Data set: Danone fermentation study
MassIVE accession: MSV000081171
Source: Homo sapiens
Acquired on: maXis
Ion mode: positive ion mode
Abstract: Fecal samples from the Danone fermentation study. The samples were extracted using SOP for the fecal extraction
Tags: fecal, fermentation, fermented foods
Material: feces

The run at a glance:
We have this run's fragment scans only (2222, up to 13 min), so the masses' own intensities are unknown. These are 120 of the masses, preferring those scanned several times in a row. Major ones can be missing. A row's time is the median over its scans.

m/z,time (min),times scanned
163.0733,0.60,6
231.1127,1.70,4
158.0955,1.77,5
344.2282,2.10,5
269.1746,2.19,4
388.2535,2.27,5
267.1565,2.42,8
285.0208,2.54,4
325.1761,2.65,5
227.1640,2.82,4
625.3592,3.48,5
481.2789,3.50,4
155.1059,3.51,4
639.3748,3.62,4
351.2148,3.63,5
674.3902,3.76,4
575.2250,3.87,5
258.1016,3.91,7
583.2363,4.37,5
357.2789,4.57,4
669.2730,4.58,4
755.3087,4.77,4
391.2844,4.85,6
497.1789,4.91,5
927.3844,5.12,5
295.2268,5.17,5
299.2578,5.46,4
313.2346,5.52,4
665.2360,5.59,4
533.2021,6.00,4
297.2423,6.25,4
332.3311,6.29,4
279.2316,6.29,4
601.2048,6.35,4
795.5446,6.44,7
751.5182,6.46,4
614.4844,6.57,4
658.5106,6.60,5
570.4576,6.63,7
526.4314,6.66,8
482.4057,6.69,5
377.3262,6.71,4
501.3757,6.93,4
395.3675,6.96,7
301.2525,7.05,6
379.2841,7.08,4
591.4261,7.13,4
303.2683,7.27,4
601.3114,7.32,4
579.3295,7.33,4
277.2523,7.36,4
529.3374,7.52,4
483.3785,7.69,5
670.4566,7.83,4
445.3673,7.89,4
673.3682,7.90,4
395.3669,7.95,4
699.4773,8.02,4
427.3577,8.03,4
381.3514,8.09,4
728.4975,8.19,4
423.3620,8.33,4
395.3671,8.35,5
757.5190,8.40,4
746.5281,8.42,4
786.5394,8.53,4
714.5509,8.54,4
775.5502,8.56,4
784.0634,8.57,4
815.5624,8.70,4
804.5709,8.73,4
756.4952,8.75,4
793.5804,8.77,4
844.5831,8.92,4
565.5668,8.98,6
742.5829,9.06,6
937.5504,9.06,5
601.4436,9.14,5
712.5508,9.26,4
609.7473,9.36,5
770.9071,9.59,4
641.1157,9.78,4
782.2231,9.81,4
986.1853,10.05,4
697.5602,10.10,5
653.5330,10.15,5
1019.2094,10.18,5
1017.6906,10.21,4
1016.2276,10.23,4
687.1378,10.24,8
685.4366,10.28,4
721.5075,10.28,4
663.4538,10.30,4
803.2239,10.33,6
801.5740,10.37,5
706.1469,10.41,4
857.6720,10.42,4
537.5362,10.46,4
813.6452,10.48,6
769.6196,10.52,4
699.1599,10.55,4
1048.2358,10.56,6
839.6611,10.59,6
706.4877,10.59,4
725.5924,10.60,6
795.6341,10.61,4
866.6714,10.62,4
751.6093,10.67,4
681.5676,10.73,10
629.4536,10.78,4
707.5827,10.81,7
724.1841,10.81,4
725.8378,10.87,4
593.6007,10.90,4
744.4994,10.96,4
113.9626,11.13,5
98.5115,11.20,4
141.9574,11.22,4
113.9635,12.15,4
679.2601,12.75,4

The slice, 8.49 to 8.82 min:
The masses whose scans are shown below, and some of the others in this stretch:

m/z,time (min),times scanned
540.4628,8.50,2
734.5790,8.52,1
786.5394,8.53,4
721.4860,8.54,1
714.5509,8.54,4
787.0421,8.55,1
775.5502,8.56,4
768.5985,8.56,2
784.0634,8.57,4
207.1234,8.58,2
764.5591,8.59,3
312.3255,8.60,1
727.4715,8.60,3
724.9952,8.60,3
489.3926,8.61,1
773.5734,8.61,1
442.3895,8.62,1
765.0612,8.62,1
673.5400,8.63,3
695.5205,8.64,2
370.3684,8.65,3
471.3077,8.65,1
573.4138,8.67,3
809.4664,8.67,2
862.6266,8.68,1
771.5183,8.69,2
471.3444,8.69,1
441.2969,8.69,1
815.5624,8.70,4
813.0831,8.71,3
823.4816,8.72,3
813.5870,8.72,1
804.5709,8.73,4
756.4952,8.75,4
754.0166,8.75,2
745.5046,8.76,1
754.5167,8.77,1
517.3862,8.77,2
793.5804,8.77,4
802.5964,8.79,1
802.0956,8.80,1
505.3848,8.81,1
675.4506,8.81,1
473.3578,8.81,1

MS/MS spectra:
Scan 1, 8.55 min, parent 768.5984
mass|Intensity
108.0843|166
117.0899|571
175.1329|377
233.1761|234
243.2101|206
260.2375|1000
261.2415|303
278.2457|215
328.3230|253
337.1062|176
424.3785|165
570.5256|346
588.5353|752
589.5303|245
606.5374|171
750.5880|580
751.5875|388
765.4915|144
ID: Best ion formula, uncertain: C44H82NO9+. A better scan would help confirm this.

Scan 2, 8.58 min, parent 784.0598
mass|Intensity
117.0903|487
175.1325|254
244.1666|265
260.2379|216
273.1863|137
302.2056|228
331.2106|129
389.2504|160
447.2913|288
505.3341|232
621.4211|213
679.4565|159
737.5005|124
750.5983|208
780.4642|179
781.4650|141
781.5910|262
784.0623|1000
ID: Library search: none. No confident formula. Low-mass fragments fit 117.0903 C6H13O2+.

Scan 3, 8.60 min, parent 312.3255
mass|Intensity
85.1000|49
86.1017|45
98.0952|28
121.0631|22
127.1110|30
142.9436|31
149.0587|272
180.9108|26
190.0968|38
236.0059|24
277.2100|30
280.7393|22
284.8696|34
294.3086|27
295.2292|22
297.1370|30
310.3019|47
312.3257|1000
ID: Best ion formula, uncertain: C20H42NO+. A better scan would help confirm this.

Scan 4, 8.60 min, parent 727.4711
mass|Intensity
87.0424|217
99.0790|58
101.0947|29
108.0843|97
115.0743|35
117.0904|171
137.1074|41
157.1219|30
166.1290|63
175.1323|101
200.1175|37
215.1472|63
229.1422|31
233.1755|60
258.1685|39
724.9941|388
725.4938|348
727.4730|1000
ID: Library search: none. No confident formula. Low-mass fragments fit 157.1219 C9H17O2+, 117.0904 C6H13O2+.

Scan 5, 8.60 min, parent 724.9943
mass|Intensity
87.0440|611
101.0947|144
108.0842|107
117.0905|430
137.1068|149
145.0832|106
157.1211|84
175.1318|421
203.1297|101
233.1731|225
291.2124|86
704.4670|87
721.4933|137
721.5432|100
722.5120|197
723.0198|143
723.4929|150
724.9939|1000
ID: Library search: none. No confident formula. Low-mass fragments fit 137.1068 C8H13N2+, 117.0905 C6H13O2+, 87.0440 C4H7O2+.

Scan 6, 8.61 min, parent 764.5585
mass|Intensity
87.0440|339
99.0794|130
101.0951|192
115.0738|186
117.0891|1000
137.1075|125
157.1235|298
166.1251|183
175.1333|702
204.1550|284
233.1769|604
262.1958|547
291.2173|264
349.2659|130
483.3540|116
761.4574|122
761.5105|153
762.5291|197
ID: Best ion formula, uncertain: C44H79NO7P+. A better scan would help confirm this.

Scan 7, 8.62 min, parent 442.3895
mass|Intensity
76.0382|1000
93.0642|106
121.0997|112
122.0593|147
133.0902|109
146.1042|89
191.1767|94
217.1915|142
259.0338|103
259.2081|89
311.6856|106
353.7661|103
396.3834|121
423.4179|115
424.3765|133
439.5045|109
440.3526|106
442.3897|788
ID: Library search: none. Ranked ion formulas (unconfirmed): C26H52NO4+, score 0.82. Top candidate: [M+H]+ of C26H51NO4. Under C26H52NO4+: fragment formulas: 424.3765 C26H50NO3+, 122.0593 C7H8NO+, 121.0997 C9H13+, 76.0382 C2H6NO2+. Mass differences fit H2O to 424.3765, CH2O2 to 396.3834.

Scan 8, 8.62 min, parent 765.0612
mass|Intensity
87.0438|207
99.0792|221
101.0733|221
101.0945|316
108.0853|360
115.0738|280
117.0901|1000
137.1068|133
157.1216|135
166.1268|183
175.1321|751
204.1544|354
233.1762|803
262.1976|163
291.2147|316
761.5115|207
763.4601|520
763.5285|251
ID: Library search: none. No confident formula. Low-mass fragments fit 157.1216 C9H17O2+, 137.1068 C8H13N2+, 87.0438 C4H7O2+.

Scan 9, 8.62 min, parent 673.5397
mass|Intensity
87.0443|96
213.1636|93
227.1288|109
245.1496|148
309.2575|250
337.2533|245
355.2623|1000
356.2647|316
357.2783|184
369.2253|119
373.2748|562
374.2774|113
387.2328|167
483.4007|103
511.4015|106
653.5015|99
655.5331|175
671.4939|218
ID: The ion is C42H73O6+. A better scan would help confirm this.

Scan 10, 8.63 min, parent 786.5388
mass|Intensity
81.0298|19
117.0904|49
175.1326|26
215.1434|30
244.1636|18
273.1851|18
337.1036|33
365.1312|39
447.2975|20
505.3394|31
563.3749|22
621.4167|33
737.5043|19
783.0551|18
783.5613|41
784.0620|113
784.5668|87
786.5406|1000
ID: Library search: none. No confident formula. Low-mass fragments fit 117.0904 C6H13O2+.

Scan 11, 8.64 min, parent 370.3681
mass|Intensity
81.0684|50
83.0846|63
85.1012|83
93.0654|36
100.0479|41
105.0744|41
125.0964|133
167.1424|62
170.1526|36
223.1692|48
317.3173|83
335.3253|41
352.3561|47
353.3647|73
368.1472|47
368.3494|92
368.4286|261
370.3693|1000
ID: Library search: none. No confident formula. Mass differences fit H2O to 352.3561. Low-mass fragments fit 167.1424 C11H19O+, 85.1012 C6H13+, 83.0846 C6H11+.

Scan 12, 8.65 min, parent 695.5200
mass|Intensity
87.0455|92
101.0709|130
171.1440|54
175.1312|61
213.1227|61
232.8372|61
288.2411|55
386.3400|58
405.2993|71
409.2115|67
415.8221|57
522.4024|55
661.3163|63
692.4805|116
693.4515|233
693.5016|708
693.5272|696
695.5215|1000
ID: Best ion formula, uncertain: C42H72NaO6+. This ion alone may not settle the call.

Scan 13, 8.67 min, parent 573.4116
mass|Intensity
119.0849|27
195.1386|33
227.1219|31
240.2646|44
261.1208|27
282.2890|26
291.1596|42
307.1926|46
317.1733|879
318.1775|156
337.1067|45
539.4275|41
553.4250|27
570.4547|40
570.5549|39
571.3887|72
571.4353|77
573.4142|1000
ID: Best ion formula, uncertain: C35H57O6+. A better scan would help confirm this.
Assigned peaks:
  573.4142 C35H57O6+ precursor
  317.1733 C19H25O4+

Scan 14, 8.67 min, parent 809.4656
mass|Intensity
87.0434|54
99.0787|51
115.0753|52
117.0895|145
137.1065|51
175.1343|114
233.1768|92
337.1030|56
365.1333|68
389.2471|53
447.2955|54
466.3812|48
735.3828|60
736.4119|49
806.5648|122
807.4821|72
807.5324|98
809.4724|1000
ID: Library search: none. No confident formula. Low-mass fragments fit 137.1065 C8H13N2+, 115.0753 C6H11O2+, 87.0434 C4H7O2+.

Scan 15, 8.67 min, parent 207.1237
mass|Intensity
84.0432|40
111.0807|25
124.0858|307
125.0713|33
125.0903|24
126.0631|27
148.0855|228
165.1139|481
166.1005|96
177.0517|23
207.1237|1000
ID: Ion C10H15N4O+, likely [M+H]+ of C10H14N4O; structure open.

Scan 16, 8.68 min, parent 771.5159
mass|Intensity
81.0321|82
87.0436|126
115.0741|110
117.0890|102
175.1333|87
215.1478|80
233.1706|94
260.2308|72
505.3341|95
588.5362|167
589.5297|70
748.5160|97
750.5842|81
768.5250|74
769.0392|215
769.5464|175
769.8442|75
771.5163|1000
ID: Best ion formula, uncertain: C42H76O10P+.

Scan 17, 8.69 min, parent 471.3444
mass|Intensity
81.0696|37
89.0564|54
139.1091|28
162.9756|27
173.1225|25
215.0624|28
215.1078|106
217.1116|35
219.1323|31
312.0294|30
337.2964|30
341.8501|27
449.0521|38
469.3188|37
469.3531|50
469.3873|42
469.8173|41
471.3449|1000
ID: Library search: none. No confident formula. Low-mass fragments fit 81.0696 C6H9+.

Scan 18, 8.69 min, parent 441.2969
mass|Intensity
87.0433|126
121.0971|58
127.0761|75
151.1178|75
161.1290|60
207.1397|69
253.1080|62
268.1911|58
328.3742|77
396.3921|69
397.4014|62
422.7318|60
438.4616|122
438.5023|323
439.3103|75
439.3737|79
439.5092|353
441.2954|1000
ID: Best ion formula, uncertain: C26H42NaO4+. A better scan would help confirm this.

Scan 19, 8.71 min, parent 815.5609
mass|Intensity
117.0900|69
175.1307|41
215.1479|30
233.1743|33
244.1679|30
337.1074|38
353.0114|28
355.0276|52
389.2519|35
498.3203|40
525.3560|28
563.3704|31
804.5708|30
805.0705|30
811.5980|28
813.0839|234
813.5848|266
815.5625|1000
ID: Best ion formula, uncertain: C42H82NNaO10P+. What was isolated is the M+1 isotope of that ion.

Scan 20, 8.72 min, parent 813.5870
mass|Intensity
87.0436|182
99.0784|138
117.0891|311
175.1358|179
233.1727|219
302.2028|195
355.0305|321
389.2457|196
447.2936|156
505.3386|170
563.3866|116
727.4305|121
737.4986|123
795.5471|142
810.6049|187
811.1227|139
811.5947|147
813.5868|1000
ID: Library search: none. No confident formula. Low-mass fragments fit 87.0436 C4H7O2+.

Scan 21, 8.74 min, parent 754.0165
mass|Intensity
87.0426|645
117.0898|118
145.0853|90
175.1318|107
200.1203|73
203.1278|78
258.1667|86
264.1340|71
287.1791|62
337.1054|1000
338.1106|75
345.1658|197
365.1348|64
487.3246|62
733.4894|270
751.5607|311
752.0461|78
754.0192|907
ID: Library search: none. No confident formula. Low-mass fragments fit 145.0853 C7H13O3+.

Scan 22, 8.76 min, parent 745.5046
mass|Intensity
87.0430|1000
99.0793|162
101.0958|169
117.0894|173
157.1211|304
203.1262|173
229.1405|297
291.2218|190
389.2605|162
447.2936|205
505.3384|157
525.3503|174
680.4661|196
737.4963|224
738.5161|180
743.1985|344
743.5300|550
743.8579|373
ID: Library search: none. No confident formula. Low-mass fragments fit 101.0958 C6H13O+, 87.0430 C4H7O2+.

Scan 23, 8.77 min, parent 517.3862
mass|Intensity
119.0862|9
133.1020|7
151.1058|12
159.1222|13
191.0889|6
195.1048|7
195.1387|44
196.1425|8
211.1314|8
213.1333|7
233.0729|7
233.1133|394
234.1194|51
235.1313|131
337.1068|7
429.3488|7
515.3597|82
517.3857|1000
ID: Best ion formula, uncertain: C30H54NaO5+. This ion alone may not settle the call.
Assigned peaks:
  517.3857 C30H54NaO5+ precursor
  235.1313 C14H19O3+
  233.1133 C12H18NaO3+

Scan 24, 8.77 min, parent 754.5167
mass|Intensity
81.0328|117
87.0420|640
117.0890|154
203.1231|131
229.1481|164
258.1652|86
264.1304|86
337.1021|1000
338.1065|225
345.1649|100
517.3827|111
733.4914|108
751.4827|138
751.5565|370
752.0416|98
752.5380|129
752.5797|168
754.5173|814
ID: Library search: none. No confident formula.

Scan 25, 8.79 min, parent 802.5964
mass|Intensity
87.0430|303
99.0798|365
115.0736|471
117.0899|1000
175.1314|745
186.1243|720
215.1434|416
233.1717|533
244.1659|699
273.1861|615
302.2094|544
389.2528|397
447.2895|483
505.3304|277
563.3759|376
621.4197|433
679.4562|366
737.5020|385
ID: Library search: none. No confident formula. Low-mass fragments fit 87.0430 C4H7O2+.

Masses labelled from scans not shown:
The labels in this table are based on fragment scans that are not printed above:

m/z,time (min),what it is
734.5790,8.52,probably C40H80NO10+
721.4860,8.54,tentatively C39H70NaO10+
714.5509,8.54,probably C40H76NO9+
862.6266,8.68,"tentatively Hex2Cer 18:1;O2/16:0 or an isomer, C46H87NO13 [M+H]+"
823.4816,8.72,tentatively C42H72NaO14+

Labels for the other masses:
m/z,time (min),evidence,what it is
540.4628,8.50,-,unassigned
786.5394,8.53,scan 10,unassigned
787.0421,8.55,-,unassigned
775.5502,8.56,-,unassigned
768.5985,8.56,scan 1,tentatively C44H82NO9+
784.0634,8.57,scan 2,unassigned
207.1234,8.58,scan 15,probably C10H14N4O [M+H]+
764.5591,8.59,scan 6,tentatively C44H79NO7P+
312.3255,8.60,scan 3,tentatively C20H42NO+
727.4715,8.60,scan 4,unassigned
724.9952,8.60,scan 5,unassigned
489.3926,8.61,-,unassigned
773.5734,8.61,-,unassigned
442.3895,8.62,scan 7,unassigned
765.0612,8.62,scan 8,unassigned
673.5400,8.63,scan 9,probably C42H73O6+
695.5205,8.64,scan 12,tentatively C42H72NaO6+
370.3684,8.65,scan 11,unassigned
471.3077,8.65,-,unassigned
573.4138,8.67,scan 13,tentatively C35H57O6+
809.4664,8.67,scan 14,unassigned
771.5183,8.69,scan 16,tentatively C42H76O10P+
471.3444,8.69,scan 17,unassigned
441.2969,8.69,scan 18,tentatively C26H42NaO4+
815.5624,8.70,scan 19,perhaps an isotope peak of C42H82NNaO10P+
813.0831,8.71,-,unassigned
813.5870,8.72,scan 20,unassigned
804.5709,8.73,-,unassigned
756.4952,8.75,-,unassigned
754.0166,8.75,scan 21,unassigned
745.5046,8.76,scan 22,unassigned
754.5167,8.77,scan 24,unassigned
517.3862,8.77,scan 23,tentatively C30H54NaO5+
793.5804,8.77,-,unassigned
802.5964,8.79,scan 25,unassigned
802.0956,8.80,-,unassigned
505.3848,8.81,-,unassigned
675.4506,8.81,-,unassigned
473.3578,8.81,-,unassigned